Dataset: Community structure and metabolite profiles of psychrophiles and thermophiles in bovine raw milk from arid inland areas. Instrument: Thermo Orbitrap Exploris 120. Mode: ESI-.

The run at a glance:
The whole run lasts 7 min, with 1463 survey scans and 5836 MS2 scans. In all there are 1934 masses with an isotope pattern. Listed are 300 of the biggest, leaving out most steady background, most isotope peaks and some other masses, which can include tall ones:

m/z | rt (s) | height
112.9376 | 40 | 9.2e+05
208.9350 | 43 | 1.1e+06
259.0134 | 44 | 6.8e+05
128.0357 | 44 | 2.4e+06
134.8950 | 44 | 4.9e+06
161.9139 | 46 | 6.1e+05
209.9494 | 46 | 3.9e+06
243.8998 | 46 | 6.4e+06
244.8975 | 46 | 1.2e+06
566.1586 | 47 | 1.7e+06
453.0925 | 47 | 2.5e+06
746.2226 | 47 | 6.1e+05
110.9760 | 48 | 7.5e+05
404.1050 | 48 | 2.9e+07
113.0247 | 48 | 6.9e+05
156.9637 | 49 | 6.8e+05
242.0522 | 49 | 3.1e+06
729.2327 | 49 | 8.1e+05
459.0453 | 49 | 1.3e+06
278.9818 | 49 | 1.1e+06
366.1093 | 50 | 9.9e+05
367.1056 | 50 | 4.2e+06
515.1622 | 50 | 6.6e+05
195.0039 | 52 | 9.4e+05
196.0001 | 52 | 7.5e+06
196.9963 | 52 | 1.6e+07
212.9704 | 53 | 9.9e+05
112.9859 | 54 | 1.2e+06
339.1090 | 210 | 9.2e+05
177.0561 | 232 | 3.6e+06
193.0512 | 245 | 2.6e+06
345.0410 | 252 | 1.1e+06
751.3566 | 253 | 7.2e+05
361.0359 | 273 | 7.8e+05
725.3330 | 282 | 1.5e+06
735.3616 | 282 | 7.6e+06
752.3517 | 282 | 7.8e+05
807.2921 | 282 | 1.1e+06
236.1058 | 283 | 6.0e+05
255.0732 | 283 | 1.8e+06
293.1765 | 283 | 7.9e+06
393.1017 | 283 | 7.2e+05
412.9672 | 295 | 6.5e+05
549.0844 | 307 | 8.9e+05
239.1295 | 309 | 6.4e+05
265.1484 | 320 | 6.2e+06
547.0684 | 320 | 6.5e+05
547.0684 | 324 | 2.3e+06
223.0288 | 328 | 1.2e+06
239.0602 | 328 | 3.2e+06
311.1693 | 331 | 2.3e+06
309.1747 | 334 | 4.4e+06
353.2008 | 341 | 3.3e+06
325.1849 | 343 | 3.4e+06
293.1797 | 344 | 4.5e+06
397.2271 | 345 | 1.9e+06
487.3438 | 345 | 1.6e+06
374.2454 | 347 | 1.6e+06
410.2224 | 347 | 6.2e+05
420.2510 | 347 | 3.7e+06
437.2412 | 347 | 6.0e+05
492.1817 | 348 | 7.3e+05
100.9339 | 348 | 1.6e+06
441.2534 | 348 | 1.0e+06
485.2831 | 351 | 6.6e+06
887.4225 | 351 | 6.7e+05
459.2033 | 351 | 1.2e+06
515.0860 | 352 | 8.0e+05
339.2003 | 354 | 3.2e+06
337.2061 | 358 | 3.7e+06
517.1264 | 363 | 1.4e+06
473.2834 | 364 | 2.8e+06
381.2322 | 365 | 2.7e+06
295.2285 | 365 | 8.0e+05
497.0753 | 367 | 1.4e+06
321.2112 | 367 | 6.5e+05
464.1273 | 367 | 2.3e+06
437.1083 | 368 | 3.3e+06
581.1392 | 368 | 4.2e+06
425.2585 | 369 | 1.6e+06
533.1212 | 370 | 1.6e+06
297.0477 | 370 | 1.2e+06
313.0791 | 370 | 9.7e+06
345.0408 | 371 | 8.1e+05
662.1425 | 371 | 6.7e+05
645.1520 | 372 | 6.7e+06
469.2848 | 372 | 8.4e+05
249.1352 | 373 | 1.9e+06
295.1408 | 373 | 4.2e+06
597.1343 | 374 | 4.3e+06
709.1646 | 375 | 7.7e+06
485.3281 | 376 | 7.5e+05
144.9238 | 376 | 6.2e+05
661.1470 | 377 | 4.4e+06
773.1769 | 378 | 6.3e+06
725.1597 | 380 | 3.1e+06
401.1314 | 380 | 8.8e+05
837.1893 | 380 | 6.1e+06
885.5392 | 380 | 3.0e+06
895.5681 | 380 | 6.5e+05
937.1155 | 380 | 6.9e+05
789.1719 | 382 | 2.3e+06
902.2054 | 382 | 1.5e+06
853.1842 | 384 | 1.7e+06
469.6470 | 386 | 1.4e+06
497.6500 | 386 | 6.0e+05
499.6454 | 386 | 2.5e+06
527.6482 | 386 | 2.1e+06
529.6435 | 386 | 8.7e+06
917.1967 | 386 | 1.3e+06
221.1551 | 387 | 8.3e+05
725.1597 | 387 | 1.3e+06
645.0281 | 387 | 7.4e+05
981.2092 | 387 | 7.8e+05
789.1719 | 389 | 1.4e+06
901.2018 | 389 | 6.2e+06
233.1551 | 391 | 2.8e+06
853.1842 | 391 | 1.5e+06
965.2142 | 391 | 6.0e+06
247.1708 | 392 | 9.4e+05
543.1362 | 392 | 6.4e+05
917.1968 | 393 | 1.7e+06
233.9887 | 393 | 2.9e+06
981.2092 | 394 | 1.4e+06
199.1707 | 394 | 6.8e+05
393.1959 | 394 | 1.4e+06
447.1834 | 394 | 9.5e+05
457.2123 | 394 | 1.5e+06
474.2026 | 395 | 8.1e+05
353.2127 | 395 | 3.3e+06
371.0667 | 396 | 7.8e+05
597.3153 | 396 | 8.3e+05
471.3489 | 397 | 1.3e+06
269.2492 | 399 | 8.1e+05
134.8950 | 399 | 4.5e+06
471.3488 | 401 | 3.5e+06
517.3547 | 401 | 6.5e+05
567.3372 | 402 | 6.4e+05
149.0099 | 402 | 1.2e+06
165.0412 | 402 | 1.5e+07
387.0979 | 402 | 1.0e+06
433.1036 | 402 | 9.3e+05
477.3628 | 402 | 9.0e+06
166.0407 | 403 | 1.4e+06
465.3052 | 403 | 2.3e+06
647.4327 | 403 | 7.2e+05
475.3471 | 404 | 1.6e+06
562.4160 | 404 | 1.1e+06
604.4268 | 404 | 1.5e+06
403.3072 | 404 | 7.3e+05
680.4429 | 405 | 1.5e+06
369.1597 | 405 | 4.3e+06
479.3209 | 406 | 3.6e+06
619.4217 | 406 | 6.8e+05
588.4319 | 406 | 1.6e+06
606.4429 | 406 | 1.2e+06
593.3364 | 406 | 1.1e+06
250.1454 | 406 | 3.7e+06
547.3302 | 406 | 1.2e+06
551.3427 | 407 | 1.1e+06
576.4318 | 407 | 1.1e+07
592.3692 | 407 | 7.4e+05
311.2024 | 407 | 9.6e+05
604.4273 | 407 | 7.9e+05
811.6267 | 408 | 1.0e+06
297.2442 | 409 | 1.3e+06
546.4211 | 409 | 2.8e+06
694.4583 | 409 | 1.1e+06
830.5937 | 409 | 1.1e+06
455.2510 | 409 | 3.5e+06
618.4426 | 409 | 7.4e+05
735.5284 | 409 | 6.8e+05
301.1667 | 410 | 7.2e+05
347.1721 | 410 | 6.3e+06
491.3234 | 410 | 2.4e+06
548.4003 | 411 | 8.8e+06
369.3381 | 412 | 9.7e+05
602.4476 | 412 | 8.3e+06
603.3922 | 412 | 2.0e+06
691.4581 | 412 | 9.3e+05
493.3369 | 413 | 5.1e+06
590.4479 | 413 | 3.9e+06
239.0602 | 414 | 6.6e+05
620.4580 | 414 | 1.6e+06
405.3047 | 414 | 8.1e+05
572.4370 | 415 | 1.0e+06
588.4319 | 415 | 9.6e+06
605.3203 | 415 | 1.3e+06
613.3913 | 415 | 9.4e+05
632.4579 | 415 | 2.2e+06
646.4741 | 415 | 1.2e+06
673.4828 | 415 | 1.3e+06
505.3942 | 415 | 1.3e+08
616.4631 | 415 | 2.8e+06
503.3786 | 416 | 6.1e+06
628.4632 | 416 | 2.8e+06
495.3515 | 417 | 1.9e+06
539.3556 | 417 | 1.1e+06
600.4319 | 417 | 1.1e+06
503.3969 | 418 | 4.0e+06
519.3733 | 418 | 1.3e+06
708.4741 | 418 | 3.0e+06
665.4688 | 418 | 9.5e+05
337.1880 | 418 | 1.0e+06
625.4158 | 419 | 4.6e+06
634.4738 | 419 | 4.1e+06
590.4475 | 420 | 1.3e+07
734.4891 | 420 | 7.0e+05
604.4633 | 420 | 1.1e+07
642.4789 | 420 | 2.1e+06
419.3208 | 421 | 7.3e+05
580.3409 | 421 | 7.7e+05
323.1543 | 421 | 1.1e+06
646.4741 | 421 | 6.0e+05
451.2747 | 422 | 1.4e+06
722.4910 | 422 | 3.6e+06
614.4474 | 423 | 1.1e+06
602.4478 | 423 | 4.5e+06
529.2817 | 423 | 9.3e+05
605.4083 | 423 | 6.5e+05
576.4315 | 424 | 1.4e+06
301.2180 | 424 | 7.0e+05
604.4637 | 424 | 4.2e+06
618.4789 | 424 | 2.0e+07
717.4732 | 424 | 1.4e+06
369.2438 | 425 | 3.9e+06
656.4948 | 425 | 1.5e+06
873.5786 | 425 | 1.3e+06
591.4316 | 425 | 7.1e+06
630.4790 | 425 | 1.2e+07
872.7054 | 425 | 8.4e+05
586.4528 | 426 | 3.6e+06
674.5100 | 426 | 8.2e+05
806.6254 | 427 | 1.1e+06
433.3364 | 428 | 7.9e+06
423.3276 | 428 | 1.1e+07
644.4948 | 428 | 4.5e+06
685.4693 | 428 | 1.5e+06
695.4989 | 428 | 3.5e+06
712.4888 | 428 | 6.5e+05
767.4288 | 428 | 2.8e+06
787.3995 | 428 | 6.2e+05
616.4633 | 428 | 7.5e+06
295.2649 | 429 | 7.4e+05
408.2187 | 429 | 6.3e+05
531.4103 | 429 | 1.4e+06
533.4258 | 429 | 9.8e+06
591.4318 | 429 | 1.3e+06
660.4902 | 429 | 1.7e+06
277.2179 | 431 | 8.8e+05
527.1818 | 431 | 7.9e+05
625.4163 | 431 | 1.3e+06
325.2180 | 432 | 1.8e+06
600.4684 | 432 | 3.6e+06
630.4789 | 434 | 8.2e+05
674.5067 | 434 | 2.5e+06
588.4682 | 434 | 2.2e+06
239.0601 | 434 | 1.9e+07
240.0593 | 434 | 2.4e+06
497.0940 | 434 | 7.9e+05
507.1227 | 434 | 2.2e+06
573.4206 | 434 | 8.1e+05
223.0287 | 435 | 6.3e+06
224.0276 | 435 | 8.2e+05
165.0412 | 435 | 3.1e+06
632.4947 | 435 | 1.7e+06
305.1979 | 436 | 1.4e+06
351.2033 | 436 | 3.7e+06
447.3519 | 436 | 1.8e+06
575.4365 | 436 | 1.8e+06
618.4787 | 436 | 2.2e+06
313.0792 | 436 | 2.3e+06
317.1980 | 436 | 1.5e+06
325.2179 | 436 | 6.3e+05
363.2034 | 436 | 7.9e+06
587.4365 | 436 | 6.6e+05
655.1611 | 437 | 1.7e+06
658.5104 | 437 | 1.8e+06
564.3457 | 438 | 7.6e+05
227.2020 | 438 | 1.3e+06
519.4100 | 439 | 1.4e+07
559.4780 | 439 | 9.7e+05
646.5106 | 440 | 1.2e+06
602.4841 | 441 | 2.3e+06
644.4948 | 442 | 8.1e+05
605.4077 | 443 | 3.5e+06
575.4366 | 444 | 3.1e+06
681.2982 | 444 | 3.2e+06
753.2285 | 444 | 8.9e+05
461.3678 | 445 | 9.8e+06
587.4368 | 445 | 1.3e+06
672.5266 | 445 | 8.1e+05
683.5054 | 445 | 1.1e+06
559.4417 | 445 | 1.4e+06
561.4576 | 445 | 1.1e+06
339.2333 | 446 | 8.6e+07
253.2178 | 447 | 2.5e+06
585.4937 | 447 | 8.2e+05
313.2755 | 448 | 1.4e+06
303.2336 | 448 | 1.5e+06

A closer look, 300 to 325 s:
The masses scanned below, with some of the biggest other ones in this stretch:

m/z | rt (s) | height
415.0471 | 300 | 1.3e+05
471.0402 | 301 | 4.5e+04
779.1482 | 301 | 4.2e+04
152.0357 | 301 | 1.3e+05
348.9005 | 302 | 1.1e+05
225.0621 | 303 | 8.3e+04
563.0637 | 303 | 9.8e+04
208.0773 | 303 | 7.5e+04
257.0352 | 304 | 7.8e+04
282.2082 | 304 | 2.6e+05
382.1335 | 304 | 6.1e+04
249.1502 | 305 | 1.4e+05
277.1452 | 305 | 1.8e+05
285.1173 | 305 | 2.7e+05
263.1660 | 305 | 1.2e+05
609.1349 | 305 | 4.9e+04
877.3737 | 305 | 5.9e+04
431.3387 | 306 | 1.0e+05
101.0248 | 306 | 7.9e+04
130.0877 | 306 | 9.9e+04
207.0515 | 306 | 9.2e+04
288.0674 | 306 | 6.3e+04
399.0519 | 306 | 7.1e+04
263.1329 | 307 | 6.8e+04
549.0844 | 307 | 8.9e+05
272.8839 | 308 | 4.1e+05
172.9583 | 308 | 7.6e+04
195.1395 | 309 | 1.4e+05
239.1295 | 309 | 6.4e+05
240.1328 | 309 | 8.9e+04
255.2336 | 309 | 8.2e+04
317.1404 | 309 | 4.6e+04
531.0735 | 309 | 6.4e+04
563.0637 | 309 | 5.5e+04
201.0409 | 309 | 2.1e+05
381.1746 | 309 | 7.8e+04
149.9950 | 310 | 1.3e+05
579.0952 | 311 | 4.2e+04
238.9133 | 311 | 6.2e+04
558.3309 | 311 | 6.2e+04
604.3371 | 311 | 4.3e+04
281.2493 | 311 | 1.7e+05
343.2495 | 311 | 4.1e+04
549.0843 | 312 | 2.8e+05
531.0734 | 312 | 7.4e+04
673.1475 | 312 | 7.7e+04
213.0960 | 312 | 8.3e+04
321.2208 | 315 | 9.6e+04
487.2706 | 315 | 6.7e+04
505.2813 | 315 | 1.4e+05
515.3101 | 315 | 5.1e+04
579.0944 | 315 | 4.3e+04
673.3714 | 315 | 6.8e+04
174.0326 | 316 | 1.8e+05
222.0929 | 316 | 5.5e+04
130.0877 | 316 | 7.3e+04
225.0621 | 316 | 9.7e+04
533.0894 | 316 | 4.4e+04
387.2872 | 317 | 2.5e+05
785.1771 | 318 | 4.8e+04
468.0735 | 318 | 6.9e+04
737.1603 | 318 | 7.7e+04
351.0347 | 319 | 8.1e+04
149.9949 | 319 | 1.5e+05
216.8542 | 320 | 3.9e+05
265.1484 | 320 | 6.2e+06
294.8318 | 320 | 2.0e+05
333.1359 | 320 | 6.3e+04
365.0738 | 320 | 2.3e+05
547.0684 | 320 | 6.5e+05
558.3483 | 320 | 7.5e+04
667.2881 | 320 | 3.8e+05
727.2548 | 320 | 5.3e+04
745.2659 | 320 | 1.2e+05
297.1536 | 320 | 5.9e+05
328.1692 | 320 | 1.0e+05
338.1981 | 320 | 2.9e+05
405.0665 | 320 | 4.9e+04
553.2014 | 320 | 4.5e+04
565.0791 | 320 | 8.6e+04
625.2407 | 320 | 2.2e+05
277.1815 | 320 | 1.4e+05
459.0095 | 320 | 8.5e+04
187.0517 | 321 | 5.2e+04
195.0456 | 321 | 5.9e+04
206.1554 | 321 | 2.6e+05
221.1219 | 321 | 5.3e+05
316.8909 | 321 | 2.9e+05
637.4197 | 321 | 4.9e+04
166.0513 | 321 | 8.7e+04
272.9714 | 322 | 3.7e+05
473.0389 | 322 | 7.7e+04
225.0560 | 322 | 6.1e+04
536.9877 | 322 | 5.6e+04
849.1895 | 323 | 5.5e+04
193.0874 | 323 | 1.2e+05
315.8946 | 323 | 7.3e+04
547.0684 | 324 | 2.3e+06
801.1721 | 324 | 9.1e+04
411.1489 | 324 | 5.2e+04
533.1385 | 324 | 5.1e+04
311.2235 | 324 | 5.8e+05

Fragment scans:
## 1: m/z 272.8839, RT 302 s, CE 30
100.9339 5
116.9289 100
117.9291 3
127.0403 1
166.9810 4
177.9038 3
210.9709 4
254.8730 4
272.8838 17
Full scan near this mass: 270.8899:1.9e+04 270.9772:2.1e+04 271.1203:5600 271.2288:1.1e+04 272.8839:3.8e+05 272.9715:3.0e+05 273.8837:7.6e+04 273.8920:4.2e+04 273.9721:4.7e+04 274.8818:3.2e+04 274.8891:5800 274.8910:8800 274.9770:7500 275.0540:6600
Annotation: Likely inorganic or metal-containing ion.

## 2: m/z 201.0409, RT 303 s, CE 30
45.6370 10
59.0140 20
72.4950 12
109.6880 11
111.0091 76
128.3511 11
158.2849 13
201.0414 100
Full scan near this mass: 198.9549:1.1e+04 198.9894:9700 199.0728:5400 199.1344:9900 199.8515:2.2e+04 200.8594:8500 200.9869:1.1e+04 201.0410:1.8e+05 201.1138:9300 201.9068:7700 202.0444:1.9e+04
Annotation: Ion formula C8H9O6-; adduct and structure open.
Candidates for C8H10O6 [M-H]-, with the chance of each: 3-ethoxycarbonylpent-2-enedioic acid, CCOC(=O)C(=CC(=O)O)CC(=O)O 0.17; something else 0.83

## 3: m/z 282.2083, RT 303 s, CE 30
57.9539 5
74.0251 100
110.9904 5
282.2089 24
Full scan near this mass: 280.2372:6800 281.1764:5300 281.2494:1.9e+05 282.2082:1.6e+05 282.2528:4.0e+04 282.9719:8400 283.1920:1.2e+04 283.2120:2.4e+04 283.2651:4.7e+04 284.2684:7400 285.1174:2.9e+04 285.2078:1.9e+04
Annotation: C16H28NO3-; most likely C16H29NO3 as [M-H]-. No structure assigned. Class: Carboxylic acids and derivatives.

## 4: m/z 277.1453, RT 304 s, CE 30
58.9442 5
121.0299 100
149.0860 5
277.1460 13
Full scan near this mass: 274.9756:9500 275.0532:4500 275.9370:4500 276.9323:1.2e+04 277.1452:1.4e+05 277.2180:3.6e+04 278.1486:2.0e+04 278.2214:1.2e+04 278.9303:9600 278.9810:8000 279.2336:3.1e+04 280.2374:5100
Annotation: Ion formula C16H21O4-; adduct and structure open.

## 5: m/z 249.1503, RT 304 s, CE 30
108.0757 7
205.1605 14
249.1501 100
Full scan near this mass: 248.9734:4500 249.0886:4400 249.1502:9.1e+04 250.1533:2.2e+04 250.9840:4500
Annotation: Mass differences fit CO2 to 205.1605. Ion formula C15H21O3-; adduct and structure open. This scan alone may not settle the call.
Candidates for C15H22O3 [M-H]-, with the chance of each: 3,5-Di-Tert-Butyl-4-Hydroxybenzoic Acid, CC(C)(C)c1cc(C(=O)O)cc(C(C)(C)C)c1O 0.14; something else 0.86

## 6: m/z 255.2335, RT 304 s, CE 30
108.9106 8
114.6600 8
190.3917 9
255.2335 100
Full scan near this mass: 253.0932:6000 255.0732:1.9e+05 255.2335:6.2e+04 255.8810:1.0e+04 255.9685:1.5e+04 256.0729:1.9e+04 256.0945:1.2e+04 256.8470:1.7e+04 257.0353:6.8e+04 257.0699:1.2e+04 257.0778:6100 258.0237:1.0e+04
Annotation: Ion formula C16H31O2-; adduct and structure open. This scan alone may not settle the call. The spectrum may be mixed.

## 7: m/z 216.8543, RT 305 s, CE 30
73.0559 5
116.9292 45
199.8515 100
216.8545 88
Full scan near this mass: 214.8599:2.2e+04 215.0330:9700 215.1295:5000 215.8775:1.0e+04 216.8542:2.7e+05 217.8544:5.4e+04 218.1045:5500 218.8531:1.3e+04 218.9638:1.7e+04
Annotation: Likely inorganic or metal-containing ion. This scan alone may not settle the call.

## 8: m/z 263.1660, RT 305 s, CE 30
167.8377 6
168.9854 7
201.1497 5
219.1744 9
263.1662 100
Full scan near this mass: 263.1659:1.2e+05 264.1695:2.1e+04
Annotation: Best ion formula, uncertain: C16H23O3-.

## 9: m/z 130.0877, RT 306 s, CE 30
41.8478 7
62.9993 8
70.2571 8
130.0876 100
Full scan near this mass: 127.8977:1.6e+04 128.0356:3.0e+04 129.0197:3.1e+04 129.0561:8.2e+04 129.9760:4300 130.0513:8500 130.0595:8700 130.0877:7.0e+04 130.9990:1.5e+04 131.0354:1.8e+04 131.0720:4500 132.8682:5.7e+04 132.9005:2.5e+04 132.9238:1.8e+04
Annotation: Ion formula C6H12NO2-; adduct and structure open. This scan alone may not settle the call.

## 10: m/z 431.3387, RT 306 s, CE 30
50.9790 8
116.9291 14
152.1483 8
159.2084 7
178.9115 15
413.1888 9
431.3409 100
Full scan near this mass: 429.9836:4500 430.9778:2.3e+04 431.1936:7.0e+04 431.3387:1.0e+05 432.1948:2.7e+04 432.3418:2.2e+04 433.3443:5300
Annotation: Best ion formula, uncertain: C24H47O6-. This scan alone may not settle the call.

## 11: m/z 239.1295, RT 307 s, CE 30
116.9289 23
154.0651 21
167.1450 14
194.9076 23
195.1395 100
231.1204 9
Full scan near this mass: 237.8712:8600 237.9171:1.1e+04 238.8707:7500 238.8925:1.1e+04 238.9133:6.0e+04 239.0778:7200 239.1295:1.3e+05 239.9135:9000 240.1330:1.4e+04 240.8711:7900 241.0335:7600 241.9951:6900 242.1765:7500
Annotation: Mass differences fit CO2 to 195.1395. C13H19O4-; most likely C13H20O4 as [M-H]-. No structure assigned. This scan alone may not settle the call.

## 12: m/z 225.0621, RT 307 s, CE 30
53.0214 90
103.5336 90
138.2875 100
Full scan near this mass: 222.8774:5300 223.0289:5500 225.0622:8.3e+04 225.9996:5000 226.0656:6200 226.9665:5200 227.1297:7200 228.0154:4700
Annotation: Ion formula C7H13O8-; adduct and structure open. This scan alone may not settle the call. Much of the strong signal is not assigned to this ion.

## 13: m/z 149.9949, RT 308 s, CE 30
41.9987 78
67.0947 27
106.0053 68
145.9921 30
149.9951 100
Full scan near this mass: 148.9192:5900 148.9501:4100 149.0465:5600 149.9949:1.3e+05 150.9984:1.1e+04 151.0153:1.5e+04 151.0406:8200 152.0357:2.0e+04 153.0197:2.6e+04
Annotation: Mass differences fit CO2 to 106.0053. Best ion formula, uncertain: C5N3O3-.

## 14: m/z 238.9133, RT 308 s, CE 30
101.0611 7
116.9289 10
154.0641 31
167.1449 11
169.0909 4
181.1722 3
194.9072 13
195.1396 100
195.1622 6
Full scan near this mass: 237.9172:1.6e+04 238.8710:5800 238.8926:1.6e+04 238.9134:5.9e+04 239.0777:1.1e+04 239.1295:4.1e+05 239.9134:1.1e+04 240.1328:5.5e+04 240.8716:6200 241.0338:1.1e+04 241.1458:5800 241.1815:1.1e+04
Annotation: Likely inorganic or metal-containing ion. This scan alone may not settle the call. The spectrum may be mixed.

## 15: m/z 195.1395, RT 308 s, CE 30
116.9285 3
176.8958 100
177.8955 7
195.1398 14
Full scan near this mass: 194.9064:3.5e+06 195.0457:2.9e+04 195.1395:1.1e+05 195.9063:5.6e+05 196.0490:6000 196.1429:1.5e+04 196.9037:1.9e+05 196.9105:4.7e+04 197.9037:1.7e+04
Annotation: Ion formula C12H19O2-; adduct and structure open. May be an in-source fragment. The spectrum may be mixed.

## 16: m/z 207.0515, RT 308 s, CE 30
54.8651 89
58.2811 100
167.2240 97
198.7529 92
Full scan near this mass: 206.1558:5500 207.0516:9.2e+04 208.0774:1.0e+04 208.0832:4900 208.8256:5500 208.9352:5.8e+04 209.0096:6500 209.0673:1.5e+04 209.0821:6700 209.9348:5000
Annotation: Ion formula C7H11O7-; adduct and structure open. This scan alone may not settle the call. Much of the strong signal is not assigned to this ion.

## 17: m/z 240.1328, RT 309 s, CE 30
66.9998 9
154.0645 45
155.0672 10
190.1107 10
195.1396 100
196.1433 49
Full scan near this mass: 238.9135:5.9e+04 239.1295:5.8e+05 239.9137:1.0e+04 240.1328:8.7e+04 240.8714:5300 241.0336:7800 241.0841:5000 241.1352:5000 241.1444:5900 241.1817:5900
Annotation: C13H19O4-; most likely C13H20O4 as [M-H]-. No structure assigned. The selected precursor is its M+1 isotope peak.

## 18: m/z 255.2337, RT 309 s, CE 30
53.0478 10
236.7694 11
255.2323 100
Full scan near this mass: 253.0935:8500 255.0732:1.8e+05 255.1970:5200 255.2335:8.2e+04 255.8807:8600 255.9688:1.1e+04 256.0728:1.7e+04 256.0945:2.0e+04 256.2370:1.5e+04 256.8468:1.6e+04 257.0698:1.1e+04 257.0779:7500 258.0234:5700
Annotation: Ion formula C16H31O2-; adduct and structure open. This scan alone may not settle the call. The spectrum may be mixed.

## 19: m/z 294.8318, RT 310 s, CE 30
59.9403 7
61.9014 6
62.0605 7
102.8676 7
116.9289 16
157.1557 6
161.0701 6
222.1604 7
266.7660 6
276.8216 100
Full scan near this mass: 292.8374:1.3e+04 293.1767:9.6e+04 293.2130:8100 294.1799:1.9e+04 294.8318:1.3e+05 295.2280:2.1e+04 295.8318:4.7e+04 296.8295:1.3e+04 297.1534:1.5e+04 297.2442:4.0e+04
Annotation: Likely inorganic or metal-containing ion.

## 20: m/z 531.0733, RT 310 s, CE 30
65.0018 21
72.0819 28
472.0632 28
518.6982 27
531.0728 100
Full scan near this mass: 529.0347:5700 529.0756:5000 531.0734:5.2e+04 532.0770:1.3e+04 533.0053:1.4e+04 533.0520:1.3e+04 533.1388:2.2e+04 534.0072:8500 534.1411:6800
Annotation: Ion formula C31H15O9-; adduct and structure open. Another ion of the same compound would help confirm this.

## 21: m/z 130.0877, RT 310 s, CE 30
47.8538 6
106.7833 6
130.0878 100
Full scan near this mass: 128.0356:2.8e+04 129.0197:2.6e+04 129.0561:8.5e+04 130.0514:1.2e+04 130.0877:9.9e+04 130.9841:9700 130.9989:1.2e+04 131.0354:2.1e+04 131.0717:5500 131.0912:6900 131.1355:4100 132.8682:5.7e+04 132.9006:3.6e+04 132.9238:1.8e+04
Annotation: Ion formula C6H12NO2-; adduct and structure open. This scan alone may not settle the call.

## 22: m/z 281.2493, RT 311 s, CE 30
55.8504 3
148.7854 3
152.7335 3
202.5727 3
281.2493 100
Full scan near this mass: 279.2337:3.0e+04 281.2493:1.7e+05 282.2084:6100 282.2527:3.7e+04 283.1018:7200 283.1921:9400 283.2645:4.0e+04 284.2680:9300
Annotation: Ion formula C18H33O2-; adduct and structure open. This scan alone may not settle the call.

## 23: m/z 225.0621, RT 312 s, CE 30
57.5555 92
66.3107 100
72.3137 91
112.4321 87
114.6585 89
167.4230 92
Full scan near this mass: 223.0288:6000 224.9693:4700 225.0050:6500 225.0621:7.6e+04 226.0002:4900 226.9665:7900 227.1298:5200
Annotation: Ion formula C7H13O8-; adduct and structure open. This scan alone may not settle the call. Much of the strong signal is not assigned to this ion.

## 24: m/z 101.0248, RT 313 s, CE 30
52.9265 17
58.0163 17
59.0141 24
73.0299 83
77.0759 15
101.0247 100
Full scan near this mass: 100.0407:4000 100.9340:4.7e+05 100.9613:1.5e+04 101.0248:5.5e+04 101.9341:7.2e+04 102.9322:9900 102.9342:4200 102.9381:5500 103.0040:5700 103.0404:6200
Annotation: Mass differences fit CO to 73.0299. Best ion formula, uncertain: C4H5O3-. The spectrum may be mixed.

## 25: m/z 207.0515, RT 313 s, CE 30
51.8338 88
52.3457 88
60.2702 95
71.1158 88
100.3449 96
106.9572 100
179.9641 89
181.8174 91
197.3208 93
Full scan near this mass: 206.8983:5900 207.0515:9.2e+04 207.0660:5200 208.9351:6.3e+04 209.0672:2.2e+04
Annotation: Best ion formula, uncertain: C7H11O7-. Much of the strong signal is not assigned to this ion.

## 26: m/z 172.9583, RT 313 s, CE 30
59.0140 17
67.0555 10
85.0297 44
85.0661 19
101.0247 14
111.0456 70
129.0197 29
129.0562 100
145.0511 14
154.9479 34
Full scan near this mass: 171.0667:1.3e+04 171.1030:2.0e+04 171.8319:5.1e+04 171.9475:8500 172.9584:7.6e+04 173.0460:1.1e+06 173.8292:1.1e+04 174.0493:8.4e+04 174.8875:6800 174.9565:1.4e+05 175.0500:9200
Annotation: Mass differences fit H2O to 154.9479. No formula scored well. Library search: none. The spectrum may be mixed.

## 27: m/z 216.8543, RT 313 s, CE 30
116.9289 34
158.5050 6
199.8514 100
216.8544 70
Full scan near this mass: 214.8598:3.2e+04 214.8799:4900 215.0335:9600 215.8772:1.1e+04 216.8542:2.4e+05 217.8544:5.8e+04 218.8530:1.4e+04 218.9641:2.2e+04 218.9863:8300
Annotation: Likely inorganic or metal-containing ion.

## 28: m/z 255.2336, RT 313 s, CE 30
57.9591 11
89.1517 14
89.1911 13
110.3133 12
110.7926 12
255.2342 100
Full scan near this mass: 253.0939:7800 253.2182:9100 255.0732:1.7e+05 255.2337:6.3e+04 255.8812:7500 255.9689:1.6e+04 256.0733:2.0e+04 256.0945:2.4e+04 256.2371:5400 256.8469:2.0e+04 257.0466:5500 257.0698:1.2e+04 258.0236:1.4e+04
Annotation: Best ion formula, uncertain: C16H31O2-. This scan alone may not settle the call. The spectrum may be mixed.

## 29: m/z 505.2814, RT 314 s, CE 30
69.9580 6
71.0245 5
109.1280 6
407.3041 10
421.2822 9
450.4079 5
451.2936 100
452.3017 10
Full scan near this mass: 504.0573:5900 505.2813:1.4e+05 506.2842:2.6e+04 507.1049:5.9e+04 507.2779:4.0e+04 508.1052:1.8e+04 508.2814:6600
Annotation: Mass differences fit H3PO4 to 407.3041. No formula scored well. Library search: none.

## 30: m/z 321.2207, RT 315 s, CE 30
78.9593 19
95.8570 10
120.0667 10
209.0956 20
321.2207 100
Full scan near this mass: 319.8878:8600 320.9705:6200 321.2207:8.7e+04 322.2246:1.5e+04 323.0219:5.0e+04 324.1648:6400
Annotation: Tentatively Bis(2-ethylhexyl) phosphate, CCCCC(CC)COP(=O)(O)OCC(CC)CCCC or a related isomer (C16H35O4P, [M-H]-). Class: Organic phosphoric acids and derivatives.
Candidates for C16H35O4P [M-H]-, with the chance of each: Bis(2-ethylhexyl) phosphate, CCCCC(CC)COP(=O)(O)OCC(CC)CCCC 0.43; hexadecyl dihydrogen phosphate, CCCCCCCCCCCCCCCCOP(=O)(O)O 0.08; dioctyl hydrogen phosphate, CCCCCCCCOP(=O)(O)OCCCCCCCC 0.06; dioctan-2-yl hydrogen phosphate, CCCCCCC(C)OP(=O)(O)OC(C)CCCCCC 0.03; something else 0.40

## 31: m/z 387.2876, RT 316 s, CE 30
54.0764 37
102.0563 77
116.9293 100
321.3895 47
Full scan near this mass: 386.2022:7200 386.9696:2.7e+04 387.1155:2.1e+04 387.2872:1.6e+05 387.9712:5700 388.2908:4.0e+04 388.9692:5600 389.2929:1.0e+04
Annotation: Best ion formula, uncertain: C20H39N2O5-. Much of the strong signal is not assigned to this ion.

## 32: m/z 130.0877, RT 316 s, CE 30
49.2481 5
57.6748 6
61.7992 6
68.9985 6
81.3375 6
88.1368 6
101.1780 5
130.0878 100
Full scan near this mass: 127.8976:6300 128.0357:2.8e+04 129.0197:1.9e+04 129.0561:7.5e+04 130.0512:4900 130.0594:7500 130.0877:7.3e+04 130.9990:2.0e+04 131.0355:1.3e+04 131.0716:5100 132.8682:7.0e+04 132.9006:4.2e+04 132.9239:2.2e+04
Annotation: Ion formula C6H12NO2-; adduct and structure open. This scan alone may not settle the call.

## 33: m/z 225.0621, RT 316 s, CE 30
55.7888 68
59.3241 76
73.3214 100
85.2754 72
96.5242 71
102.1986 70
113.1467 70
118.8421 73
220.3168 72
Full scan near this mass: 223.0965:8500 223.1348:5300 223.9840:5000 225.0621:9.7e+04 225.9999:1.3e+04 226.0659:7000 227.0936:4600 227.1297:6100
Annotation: Ion formula C7H13O8-; adduct and structure open. This scan alone may not settle the call. Much of the strong signal is not assigned to this ion.

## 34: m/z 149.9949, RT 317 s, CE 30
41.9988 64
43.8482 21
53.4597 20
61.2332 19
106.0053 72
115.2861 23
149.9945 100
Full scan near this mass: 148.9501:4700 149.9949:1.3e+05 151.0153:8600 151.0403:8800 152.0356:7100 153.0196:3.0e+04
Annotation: Mass differences fit CO2 to 106.0053. C5N3O3-; most likely C5HN3O3 as [M-H]-. No structure assigned.

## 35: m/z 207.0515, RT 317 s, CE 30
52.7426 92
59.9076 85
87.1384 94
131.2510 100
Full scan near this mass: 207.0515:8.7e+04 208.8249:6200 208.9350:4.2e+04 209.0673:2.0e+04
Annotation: Ion formula C7H11O7-; adduct and structure open. This scan alone may not settle the call. Much of the strong signal is not assigned to this ion.

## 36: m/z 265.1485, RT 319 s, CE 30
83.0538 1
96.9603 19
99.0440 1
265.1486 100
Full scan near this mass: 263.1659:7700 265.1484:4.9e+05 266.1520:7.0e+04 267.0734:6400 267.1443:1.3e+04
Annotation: C12H25O4S-; most likely C12H26O4S as [M-H]-. No structure assigned. Class: Organic sulfuric acids and derivatives.

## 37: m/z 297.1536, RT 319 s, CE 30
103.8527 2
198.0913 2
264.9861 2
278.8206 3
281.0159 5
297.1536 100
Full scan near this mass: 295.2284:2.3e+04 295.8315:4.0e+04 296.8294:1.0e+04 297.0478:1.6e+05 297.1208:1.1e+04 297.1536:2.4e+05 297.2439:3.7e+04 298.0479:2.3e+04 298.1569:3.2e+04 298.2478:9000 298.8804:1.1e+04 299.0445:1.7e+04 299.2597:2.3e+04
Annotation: Best ion formula, uncertain: C16H25O3S-. This scan alone may not settle the call.

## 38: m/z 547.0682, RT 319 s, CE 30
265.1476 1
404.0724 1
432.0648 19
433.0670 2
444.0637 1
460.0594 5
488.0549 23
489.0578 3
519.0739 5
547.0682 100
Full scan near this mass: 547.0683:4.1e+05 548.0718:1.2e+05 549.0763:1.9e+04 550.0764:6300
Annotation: Mass differences fit CO to 519.0739. Best ion formula, uncertain: C31H15O10-. Another ion of the same compound would help confirm this.

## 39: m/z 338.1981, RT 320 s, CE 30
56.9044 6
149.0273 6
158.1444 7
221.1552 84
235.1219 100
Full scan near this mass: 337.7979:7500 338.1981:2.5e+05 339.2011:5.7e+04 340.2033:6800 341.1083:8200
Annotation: Best ion formula, uncertain: C18H28NO5-.

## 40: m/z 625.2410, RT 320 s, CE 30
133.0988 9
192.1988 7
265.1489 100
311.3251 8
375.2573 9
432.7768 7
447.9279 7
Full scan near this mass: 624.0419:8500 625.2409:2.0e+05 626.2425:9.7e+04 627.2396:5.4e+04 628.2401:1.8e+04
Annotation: Tentative formulas, best first: C32H37N2O11-, score 0.13. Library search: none.

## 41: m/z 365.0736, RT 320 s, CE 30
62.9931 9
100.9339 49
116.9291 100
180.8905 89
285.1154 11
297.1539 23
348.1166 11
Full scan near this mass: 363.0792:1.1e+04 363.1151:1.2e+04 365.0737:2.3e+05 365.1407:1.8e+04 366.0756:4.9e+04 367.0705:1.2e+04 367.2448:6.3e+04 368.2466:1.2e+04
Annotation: Likely inorganic or metal-containing ion.

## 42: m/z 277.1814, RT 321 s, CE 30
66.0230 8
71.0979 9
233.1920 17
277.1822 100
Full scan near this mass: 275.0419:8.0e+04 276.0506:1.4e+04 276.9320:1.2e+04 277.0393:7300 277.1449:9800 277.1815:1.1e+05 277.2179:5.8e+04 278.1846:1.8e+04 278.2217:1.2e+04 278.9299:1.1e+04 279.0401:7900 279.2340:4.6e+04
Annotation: Mass differences fit CO2 to 233.1920. C17H25O3-; most likely C17H26O3 as [M-H]-. No structure assigned.

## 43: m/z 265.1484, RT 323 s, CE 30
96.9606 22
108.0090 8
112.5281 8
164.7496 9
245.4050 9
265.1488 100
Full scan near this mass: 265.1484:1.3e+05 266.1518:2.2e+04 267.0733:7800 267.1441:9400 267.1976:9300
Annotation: Ion formula C12H25O4S-; adduct and structure open. This scan alone may not settle the call.

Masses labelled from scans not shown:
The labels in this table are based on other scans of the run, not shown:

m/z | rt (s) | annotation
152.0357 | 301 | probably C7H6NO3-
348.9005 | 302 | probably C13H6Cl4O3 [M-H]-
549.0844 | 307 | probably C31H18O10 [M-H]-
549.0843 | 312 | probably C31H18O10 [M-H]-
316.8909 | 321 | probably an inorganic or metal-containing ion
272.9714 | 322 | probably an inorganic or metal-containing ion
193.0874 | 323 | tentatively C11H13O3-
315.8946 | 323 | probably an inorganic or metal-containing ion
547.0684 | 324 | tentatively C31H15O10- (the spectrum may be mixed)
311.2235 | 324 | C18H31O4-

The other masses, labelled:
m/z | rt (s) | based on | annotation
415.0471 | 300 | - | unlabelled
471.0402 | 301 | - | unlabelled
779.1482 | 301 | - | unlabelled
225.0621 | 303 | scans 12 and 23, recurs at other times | probably C7H13O8- (the spectrum may be mixed) (perhaps background, or a peak's tail)
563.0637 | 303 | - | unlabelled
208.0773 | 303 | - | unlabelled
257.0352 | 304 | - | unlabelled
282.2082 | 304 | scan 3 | probably C16H29NO3 [M-H]-
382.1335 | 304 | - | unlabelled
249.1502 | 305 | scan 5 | probably C15H21O3-
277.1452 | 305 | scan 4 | C16H21O4-
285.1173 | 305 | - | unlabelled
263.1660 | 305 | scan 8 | tentatively C16H23O3-
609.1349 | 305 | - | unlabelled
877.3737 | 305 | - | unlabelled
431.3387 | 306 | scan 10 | tentatively C24H47O6-
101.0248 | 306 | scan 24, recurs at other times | tentatively C4H5O3- (the spectrum may be mixed) (perhaps background, or a peak's tail)
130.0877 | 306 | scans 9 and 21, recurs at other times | probably C6H12NO2- (perhaps background, or a peak's tail)
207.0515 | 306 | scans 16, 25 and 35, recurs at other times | probably C7H11O7- (the spectrum may be mixed) (perhaps background, or a peak's tail)
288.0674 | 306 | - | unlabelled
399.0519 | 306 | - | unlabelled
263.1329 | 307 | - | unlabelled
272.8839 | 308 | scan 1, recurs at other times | probably an inorganic or metal-containing ion (perhaps background, or a peak's tail)
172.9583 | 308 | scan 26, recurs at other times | unlabelled (perhaps background, or a peak's tail)
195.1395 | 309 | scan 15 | probably C12H19O2- (the spectrum may be mixed)
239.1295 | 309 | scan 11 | probably C13H20O4 [M-H]-
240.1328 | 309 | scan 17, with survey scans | probably an isotope peak of 239.1295
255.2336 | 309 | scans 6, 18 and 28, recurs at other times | probably C16H31O2- (the spectrum may be mixed) (perhaps background, or a peak's tail)
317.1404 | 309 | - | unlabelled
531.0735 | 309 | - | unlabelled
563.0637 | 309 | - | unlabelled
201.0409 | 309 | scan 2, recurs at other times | C8H9O6- (perhaps background, or a peak's tail)
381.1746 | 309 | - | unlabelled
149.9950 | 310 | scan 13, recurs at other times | tentatively C5N3O3- (perhaps background, or a peak's tail)
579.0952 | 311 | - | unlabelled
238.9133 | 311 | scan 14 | probably an inorganic or metal-containing ion
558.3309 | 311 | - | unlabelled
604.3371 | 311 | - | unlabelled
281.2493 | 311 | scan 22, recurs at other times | probably C18H33O2- (perhaps background, or a peak's tail)
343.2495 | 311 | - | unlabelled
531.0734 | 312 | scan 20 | probably C31H15O9-
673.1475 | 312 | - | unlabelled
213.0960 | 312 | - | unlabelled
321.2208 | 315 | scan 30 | tentatively Bis(2-ethylhexyl) phosphate or an isomer, C16H35O4P [M-H]-, usually a lab contaminant
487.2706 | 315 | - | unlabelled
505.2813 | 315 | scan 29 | unlabelled
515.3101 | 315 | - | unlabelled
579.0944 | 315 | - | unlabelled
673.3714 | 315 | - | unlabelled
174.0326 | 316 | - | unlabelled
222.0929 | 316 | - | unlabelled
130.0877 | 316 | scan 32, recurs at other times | probably C6H12NO2- (perhaps background, or a peak's tail)
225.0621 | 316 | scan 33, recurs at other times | probably C7H13O8- (the spectrum may be mixed) (perhaps background, or a peak's tail)
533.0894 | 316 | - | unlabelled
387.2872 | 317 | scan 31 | tentatively C20H39N2O5- (the spectrum may be mixed)
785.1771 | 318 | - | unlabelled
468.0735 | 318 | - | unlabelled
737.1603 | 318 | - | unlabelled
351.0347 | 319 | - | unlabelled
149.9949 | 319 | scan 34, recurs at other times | probably C5HN3O3 [M-H]- (perhaps background, or a peak's tail)
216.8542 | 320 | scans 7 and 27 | probably an inorganic or metal-containing ion
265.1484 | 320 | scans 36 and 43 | probably C12H26O4S [M-H]-
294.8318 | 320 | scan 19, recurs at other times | probably an inorganic or metal-containing ion (perhaps background, or a peak's tail)
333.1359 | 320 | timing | probably [M-H+HCOONa]- of the molecule that gives 265.1484 (C12H26O4S)
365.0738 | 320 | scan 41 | probably an inorganic or metal-containing ion
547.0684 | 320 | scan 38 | tentatively C31H15O10-
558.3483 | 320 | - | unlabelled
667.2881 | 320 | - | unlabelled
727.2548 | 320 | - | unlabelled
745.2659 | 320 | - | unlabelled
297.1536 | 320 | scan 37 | tentatively C16H25O3S-
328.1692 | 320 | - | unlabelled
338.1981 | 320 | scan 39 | tentatively C18H28NO5-
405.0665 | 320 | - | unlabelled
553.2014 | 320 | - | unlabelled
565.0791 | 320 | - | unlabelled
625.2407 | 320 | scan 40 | unlabelled
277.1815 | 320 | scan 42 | probably C17H26O3 [M-H]-
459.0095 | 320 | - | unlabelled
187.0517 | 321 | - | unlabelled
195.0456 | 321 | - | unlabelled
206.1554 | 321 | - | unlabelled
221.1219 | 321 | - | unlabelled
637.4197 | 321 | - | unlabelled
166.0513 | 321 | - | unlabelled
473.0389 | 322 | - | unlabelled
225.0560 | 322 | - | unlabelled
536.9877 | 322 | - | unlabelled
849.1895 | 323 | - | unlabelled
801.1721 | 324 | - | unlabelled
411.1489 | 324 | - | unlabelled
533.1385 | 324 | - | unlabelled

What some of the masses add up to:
- At 320 s, 2 masses probably come from one molecule, C12H26O4S: 265.1484 [M-H]- and 333.1359 [M-H+HCOONa]-.